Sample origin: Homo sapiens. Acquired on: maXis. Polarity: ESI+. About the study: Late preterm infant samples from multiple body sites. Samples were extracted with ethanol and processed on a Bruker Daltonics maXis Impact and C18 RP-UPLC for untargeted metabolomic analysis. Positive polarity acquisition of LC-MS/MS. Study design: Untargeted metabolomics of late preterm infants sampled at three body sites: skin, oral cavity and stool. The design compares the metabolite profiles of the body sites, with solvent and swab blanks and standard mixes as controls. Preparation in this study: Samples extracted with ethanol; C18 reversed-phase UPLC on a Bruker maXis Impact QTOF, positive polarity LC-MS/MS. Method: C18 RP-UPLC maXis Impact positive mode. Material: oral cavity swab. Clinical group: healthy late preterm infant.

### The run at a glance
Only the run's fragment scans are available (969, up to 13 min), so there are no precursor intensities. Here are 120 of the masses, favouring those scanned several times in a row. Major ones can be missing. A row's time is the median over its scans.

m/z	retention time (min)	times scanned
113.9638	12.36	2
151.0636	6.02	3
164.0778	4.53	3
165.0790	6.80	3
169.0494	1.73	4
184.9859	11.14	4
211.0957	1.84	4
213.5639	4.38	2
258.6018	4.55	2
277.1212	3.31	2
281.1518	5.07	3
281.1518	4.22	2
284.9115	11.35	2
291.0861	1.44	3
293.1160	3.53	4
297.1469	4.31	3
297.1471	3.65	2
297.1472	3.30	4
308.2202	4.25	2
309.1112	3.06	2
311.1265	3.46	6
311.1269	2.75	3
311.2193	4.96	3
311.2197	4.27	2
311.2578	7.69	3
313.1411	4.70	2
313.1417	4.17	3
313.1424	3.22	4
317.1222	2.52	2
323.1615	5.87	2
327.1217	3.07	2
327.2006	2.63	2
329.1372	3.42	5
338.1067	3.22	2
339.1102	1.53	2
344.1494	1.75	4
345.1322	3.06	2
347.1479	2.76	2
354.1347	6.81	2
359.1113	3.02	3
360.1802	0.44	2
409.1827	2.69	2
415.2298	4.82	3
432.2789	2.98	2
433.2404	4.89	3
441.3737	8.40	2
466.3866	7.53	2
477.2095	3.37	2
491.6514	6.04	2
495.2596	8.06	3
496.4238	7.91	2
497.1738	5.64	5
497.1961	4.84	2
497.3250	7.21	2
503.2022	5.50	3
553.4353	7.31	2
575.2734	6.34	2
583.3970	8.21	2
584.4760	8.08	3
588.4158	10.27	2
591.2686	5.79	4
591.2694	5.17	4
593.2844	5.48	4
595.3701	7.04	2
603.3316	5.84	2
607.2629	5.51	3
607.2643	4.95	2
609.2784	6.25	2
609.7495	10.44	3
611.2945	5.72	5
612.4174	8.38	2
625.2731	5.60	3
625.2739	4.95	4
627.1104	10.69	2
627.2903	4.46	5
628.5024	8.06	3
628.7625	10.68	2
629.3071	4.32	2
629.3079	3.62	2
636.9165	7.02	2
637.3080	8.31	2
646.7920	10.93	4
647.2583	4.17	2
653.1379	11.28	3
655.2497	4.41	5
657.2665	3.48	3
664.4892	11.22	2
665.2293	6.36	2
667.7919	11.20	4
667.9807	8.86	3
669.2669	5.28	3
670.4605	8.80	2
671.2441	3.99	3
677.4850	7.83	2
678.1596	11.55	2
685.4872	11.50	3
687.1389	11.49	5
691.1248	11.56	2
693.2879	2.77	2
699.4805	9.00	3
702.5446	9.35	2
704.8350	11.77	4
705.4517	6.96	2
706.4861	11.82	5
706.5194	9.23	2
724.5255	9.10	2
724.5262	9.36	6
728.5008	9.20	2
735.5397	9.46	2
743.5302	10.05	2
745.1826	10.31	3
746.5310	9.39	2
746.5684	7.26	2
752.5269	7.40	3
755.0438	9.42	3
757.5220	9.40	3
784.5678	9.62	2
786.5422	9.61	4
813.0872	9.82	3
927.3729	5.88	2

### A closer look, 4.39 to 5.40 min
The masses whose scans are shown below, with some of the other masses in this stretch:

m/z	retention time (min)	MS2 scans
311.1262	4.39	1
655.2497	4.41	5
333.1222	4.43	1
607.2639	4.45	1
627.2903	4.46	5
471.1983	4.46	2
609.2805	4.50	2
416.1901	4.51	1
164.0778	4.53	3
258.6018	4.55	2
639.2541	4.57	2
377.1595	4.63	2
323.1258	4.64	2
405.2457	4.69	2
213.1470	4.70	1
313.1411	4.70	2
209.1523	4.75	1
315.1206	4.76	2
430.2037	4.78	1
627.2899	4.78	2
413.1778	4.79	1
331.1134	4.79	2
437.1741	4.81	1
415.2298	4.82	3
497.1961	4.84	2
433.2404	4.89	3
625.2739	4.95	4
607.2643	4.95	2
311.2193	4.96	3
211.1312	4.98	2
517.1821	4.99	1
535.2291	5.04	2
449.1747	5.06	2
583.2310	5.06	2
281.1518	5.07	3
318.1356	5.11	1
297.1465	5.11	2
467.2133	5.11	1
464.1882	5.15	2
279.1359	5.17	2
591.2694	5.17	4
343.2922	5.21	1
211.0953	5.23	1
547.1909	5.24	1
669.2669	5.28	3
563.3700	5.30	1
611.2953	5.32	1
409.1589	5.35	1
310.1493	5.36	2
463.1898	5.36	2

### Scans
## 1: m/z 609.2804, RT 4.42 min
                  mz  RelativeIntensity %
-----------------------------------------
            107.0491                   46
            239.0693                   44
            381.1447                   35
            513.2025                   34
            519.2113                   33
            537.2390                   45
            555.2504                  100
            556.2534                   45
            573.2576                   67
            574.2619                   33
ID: Tentative composition C31H43O12+. The selected precursor is its M+2 isotope peak.

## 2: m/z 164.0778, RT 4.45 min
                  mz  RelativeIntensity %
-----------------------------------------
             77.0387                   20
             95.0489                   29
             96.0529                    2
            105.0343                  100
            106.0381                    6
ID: Ion formula C10H11O2+; adduct and structure open. The selected precursor is its M+1 isotope peak. Estimated probability 0.95.

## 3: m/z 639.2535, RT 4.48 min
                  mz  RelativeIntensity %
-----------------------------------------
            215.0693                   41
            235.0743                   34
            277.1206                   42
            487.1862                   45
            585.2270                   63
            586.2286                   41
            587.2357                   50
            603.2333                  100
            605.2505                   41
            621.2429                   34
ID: Formula candidates: C45H35O4+, score 0.17. Losses from the precursor: H2O to 621.2429, 2 H2O to 603.2333.

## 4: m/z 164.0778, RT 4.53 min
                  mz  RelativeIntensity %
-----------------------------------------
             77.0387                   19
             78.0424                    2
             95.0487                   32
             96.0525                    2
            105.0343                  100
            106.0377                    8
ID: Ion formula C10H11O2+; adduct and structure open. The selected precursor is its M+1 isotope peak. Estimated probability 0.92.

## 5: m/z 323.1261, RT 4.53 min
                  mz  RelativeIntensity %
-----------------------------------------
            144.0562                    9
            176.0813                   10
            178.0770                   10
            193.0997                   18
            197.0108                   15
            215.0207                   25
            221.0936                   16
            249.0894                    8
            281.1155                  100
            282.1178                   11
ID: Probably not a sample metabolite as such: calcium adduct ion, CaC17H24O2Na+. Estimated probability 0.56.

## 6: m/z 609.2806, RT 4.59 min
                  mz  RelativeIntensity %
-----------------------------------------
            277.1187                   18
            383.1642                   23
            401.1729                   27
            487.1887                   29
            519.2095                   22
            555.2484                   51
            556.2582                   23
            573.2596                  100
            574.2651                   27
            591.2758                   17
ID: Losses from the precursor: 2 H2O to 573.2596, 3 H2O to 555.2484.

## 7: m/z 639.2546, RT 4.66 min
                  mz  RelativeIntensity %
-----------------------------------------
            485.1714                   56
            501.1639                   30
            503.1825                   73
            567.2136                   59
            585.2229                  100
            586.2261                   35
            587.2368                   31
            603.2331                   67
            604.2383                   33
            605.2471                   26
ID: Formula candidates: C33H39N2O11+, score 0.16. Losses from the precursor: 2 H2O to 603.2331, 3 H2O to 585.2229.

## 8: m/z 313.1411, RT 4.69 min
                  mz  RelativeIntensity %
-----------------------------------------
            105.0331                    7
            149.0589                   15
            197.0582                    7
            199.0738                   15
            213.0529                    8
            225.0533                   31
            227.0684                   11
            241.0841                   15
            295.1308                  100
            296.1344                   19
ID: C19H21O4+; most likely C19H20O4 as [M+H]+. No structure assigned. Estimated probability 0.83.
Peak assignments: 105.0331: C7H5O+; 149.0589: C9H9O2+; 197.0582: C13H9O2+; 199.0738: C13H11O2+; 213.0529: C13H9O3+; 225.0533: C14H9O3+; 227.0684: C14H11O3+; 241.0841: C15H13O3+; 295.1308: C19H19O3+

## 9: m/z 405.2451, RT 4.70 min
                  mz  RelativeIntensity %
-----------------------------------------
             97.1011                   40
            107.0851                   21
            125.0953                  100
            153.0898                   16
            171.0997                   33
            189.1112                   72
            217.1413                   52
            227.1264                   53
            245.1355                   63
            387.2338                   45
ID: Tentative composition C20H37O8+.
Peak assignments: 97.1011: C7H13+; 107.0851: C8H11+; 125.0953: C8H13O+; 153.0898: C9H13O2+; 171.0997: C9H15O3+; 189.1112: C9H17O4+; 217.1413: C11H21O4+; 227.1264: C12H19O4+; 245.1355: C12H21O5+; 387.2338: C20H35O7+

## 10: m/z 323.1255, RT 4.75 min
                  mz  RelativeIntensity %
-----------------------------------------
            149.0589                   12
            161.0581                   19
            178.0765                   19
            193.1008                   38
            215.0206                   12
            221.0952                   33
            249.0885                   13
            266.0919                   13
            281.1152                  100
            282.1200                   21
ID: Tentative composition C20H19O4+. Estimated probability 0.70.
Peak assignments: 149.0589: C9H9O2+; 161.0581: C10H9O2+; 193.1008: C15H13+; 221.0952: C16H13O+; 249.0885: C17H13O2+; 281.1152: C18H17O3+

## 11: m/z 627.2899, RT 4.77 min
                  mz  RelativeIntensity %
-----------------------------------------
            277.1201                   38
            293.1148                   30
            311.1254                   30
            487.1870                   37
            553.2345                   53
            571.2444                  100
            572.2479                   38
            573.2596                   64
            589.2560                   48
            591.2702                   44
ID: Formula candidates: C33H43N2O10+, score 0.13. Losses from the precursor: 2 H2O to 591.2702, 3 H2O to 573.2596.

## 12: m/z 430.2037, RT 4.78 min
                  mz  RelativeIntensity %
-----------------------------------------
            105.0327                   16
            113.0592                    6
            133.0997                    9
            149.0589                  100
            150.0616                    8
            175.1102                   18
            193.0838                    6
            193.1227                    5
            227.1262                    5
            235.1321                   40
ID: C20H32NO9+; most likely C20H28O9 as [M+NH4]+. No structure assigned. This scan alone may not settle the call. Estimated probability 0.82.
Peak assignments: 105.0327: C7H5O+; 113.0592: C6H9O2+; 133.0997: C10H13+; 149.0589: C9H9O2+; 175.1102: C12H15O+; 193.0838: C11H13O3+; 193.1227: C12H17O2+; 227.1262: C12H19O4+; 235.1321: C14H19O3+

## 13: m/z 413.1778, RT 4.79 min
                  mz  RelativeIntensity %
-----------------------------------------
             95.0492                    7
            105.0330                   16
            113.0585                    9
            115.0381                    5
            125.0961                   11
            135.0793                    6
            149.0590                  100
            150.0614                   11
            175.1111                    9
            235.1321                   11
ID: Elutes with scan 12, and the two masses fit one molecule, C20H28O9, as [M+NH4]+ there and [M+H]+ here. That would make the ion C20H29O9+.
Chance of each structure for C20H28O9 [M+H]+: O=C(O)CCCC(=O)OCCOCCOCCOCCOC(=O)c1ccccc1 (in silico) (12%); something else (88%)
Peak assignments: 95.0492: C6H7O+; 105.0330: C7H5O+; 113.0585: C6H9O2+; 115.0381: C5H7O3+; 125.0961: C8H13O+; 135.0793: C9H11O+; 149.0590: C9H9O2+; 175.1111: C12H15O+; 235.1321: C14H19O3+

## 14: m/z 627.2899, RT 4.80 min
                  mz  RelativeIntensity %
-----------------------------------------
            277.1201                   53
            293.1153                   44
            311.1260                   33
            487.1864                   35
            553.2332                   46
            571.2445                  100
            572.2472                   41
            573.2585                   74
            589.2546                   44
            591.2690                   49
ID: Formula candidates: C33H43N2O10+, score 0.12. Losses from the precursor: 2 H2O to 591.2690, 3 H2O to 573.2585.

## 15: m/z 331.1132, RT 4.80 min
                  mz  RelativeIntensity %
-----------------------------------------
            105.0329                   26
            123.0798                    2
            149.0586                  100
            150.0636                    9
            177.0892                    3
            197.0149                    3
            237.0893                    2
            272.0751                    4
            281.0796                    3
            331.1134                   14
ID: C16H20NaO6+; most likely C16H20O6 as [M+Na]+. No structure assigned. Estimated probability 0.80.
Chance of each structure for C16H20O6 [M+Na]+: 2-[2-(2-prop-2-enoyloxyethoxy)ethoxy]ethyl benzoate, C=CC(=O)OCCOCCOCCOC(=O)c1ccccc1 (9%); CCOC(=O)CC1(C2(c3ccccc3)OCCO2)OCCO1 (8%); something else (83%)
Peak assignments: 105.0329: C7H5O+; 331.1134: C16H20NaO6+ precursor

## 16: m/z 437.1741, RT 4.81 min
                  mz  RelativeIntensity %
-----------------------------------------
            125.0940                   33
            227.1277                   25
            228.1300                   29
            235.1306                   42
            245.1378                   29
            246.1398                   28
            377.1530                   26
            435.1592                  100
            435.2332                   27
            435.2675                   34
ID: Tentative composition C20H30NaO9+. This scan alone may not settle the call. Estimated probability 0.64.
Peak assignments: 227.1277: C12H19O4+; 377.1530: C18H26NaO7+

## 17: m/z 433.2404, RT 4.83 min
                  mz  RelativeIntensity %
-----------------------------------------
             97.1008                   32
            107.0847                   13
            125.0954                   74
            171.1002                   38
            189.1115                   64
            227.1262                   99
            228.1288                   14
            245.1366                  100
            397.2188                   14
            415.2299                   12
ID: Tentative composition C21H37O9+.
Peak assignments: 97.1008: C7H13+; 107.0847: C8H11+; 125.0954: C8H13O+; 171.1002: C9H15O3+; 189.1115: C9H17O4+; 227.1262: C12H19O4+; 245.1366: C12H21O5+; 397.2188: C21H33O7+; 415.2299: C21H35O8+

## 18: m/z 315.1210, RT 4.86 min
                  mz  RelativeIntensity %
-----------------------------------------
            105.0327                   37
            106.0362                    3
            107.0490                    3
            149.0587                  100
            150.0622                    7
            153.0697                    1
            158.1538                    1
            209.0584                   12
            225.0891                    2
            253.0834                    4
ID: C18H19O5+; most likely C18H18O5 as [M+H]+. No structure assigned. This scan alone may not settle the call. Estimated probability 0.85.
Peak assignments: 105.0327: C7H5O+; 149.0587: C9H9O2+; 209.0584: C14H9O2+

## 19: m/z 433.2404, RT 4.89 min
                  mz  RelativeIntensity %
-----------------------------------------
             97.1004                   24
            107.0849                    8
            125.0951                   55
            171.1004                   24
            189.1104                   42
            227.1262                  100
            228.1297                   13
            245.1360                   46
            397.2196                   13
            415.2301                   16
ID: Tentative composition C21H37O9+.
Peak assignments: 97.1004: C7H13+; 107.0849: C8H11+; 125.0951: C8H13O+; 171.1004: C9H15O3+; 189.1104: C9H17O4+; 227.1262: C12H19O4+; 245.1360: C12H21O5+; 397.2196: C21H33O7+; 415.2301: C21H35O8+

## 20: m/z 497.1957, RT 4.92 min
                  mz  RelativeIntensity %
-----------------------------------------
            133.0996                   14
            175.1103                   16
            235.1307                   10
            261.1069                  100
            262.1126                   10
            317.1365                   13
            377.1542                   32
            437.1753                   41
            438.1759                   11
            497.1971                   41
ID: Reads as metal adduct ion. Estimated probability 0.51.

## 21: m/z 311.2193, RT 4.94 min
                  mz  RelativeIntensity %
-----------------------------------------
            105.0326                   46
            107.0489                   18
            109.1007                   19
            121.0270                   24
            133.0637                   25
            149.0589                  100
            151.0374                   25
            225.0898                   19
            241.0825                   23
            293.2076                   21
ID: Ion formula C18H31O4+; adduct and structure open. This scan alone may not settle the call. Estimated probability 0.95.
Peak assignments: 105.0326: C7H5O+; 107.0489: C7H7O+; 109.1007: C8H13+; 121.0270: C7H5O2+; 133.0637: C9H9O+; 149.0589: C9H9O2+; 151.0374: C8H7O3+; 293.2076: C18H29O3+

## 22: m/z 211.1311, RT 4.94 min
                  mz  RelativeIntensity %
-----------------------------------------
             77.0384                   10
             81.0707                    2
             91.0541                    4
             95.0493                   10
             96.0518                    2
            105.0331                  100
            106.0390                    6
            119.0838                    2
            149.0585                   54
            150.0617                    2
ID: Tentative composition C12H19O3+. This scan alone may not settle the call. Estimated probability 0.84.
Peak assignments: 77.0384: C6H5+; 91.0541: C7H7+; 95.0493: C6H7O+; 105.0331: C7H5O+; 149.0585: C9H9O2+

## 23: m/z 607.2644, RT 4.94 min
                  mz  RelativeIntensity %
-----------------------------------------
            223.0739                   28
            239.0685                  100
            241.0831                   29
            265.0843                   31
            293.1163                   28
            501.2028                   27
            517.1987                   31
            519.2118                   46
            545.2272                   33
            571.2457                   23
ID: Formula candidates: C38H39O7+, score 0.31; C33H39N2O9+, score 0.17. Losses from the precursor: 2 H2O to 571.2457.

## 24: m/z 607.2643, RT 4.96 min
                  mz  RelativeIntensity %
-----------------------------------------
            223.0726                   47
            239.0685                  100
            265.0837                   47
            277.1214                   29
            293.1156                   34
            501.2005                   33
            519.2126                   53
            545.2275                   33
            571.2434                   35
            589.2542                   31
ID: Formula candidates: C33H39N2O9+, score 0.16. Losses from the precursor: H2O to 589.2542, 2 H2O to 571.2434.

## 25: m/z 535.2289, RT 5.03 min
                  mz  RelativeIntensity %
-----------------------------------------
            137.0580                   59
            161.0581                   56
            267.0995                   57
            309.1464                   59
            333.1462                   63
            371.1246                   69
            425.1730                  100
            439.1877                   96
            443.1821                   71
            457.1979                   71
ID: Formula candidates: C26H35N2O10+, score 0.21.

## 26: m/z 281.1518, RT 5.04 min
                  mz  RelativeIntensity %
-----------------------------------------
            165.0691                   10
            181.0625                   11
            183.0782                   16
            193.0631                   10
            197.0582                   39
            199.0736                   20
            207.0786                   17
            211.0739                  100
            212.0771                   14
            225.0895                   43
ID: C19H21O2+; most likely C19H20O2 as [M+H]+. No structure assigned. Estimated probability 0.77.
Peak assignments: 165.0691: C13H9+; 181.0625: C13H9O+; 183.0782: C13H11O+; 193.0631: C14H9O+; 197.0582: C13H9O2+; 199.0736: C13H11O2+; 207.0786: C15H11O+; 211.0739: C14H11O2+; 225.0895: C15H13O2+

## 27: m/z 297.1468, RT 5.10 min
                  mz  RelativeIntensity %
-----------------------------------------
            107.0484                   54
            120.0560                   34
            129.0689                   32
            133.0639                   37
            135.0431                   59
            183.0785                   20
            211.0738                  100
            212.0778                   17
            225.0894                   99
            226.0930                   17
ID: C19H21O3+; most likely C19H20O3 as [M+H]+. No structure assigned. This scan alone may not settle the call. Estimated probability 0.75.
Peak assignments: 107.0484: C7H7O+; 129.0689: C10H9+; 133.0639: C9H9O+; 135.0431: C8H7O2+; 183.0785: C13H11O+; 211.0738: C14H11O2+; 225.0894: C15H13O2+

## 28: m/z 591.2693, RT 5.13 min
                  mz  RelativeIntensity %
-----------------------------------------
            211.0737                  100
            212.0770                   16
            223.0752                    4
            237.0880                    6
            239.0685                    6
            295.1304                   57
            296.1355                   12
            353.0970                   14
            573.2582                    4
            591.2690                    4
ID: Formula candidates: C33H39N2O8+, score 0.17.

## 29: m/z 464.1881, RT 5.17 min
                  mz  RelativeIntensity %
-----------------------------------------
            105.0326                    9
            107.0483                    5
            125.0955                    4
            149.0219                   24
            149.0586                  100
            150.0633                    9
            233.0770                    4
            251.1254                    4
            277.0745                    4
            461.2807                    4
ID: C23H30NO9+; most likely C23H26O9 as [M+NH4]+. No structure assigned. Estimated probability 0.88. Class: Benzene and substituted derivatives. This scan alone may not settle the call.
Chance of each structure for C23H26O9 [M+NH4]+: O=C(OCCOCCOC(=O)c1ccccc1C(=O)OCCOCCO)c1ccccc1 (in silico) (7%); O=C(OCCOCCOCCOCCOC(=O)c1ccccc1C(=O)O)c1ccccc1 (in silico) (6%); something else (87%)
Peak assignments: 105.0326: C7H5O+; 107.0483: C7H7O+; 149.0219: C8H5O3+; 149.0586: C9H9O2+

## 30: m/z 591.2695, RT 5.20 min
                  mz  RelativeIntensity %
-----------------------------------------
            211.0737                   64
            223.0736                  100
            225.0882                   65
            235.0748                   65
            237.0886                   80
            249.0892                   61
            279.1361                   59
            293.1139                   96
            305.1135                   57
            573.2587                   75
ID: Formula candidates: C27H43O14+, score 0.53; C33H39N2O8+, score 0.09. If right, neutral C27H42O14, [M+H]+. Assuming C27H43O14+: assigned product ions: 573.2587 C27H41O13+, 305.1135 C20H17O3+, 293.1139 C19H17O3+, 279.1361 C19H19O2+, 249.0892 C17H13O2+, 237.0886 C16H13O2+, 235.0748 C16H11O2+, 225.0882 C15H13O2+, 223.0736 C15H11O2+, 211.0737 C14H11O2+. Losses from the precursor: H2O to 573.2587.

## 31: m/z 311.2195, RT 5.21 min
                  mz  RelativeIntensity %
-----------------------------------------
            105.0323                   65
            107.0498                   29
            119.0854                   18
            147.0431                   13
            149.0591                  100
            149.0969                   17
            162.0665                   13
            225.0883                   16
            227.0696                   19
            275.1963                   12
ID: Ion formula C18H31O4+; adduct and structure open. This scan alone may not settle the call. Estimated probability 0.93.
Peak assignments: 105.0323: C7H5O+; 107.0498: C7H7O+; 119.0854: C9H11+; 147.0431: C9H7O2+; 149.0591: C9H9O2+; 149.0969: C10H13O+

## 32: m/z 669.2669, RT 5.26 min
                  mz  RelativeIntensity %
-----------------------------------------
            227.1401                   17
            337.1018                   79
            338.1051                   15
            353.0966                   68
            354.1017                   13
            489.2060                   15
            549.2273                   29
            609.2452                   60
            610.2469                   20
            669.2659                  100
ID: Tentative composition C30H46NaO15+. Estimated probability 0.69.
Peak assignments: 489.2060: C24H34NaO9+; 609.2452: C28H42NaO13+; 669.2659: C30H46NaO15+ precursor

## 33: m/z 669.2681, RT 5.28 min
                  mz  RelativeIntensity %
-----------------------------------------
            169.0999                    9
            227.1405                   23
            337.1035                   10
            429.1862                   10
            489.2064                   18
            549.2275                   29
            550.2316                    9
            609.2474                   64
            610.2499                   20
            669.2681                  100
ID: Tentative composition C30H46NaO15+. This scan alone may not settle the call. Estimated probability 0.70.
Peak assignments: 429.1862: C22H30NaO7+; 489.2064: C24H34NaO9+; 609.2474: C28H42NaO13+; 669.2681: C30H46NaO15+ precursor

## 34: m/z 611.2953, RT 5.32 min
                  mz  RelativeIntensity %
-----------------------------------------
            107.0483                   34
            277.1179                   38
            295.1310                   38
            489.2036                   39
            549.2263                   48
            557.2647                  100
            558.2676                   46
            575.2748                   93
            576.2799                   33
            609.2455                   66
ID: Losses from the precursor: 2 H2O to 575.2748, 3 H2O to 557.2647.

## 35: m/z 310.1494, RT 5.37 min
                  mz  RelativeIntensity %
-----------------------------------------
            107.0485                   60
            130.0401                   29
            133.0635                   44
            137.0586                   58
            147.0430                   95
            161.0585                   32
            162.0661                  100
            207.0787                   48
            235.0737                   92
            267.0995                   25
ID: Probably not a sample metabolite as such: calcium adduct ion, CaC12H30O4S+. Estimated probability 0.56.

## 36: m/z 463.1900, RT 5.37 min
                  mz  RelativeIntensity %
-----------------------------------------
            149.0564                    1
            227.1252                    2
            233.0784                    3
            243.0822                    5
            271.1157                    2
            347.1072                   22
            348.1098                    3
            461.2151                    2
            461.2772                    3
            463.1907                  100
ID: C22H32NaO9+; most likely C22H32O9 as [M+Na]+. No structure assigned. Estimated probability 0.81.
Peak assignments: 149.0564: C7H10NaO2+; 347.1072: C16H20NaO7+; 463.1907: C22H32NaO9+ precursor

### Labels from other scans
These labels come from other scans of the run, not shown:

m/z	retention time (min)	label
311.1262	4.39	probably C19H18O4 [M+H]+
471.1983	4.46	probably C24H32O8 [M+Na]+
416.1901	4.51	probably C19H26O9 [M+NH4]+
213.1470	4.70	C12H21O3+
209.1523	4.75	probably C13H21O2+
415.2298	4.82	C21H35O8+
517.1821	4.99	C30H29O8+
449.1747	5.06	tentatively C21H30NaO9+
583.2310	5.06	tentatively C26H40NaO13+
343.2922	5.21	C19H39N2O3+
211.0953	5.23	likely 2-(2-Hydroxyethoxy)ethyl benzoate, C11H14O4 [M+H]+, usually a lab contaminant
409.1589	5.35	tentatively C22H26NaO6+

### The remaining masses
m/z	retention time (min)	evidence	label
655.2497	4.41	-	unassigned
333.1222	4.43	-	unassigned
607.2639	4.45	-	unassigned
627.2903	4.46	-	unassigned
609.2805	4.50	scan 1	perhaps an isotope peak of C31H43O12+
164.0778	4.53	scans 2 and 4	perhaps an isotope peak of C10H11O2+
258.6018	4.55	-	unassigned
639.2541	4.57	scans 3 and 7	unassigned
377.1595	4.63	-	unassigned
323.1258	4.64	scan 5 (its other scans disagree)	probably a calcium adduct ion
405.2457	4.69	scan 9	tentatively C20H37O8+
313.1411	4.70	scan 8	probably C19H20O4 [M+H]+
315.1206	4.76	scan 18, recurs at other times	probably C18H18O5 [M+H]+ (perhaps background, or a peak's tail)
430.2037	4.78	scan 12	probably C20H28O9 [M+NH4]+
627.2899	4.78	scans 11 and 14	unassigned
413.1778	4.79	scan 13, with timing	probably [M+H]+ of the molecule that gives 430.2037 (C20H28O9)
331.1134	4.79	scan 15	probably C16H20O6 [M+Na]+
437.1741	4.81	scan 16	tentatively C20H30NaO9+
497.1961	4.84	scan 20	probably a metal adduct ion
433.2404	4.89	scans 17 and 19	tentatively C21H37O9+
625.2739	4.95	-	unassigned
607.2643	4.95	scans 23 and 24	unassigned
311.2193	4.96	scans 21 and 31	probably C18H31O4+
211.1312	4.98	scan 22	tentatively C12H19O3+
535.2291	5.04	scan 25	unassigned
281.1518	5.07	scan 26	probably C19H20O2 [M+H]+
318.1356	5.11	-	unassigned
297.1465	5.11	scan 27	probably C19H20O3 [M+H]+
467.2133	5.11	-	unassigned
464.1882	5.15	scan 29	probably C23H26O9 [M+NH4]+
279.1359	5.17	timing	probably [M+H-H2O]+ of the molecule that gives 297.1465 (C19H20O3)
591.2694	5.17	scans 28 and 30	unassigned
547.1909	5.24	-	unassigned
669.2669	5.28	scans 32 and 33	tentatively C30H46NaO15+
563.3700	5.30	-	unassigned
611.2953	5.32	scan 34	unassigned
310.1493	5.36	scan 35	probably a calcium adduct ion
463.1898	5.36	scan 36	probably C22H32O9 [M+Na]+

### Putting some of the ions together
- At 4.78 min, 2 masses probably come from one molecule, C20H28O9: 430.2037 [M+NH4]+ and 413.1778 [M+H]+.
- At 5.11 min, 2 masses probably come from one molecule, C19H20O3: 297.1465 [M+H]+ and 279.1359 [M+H-H2O]+.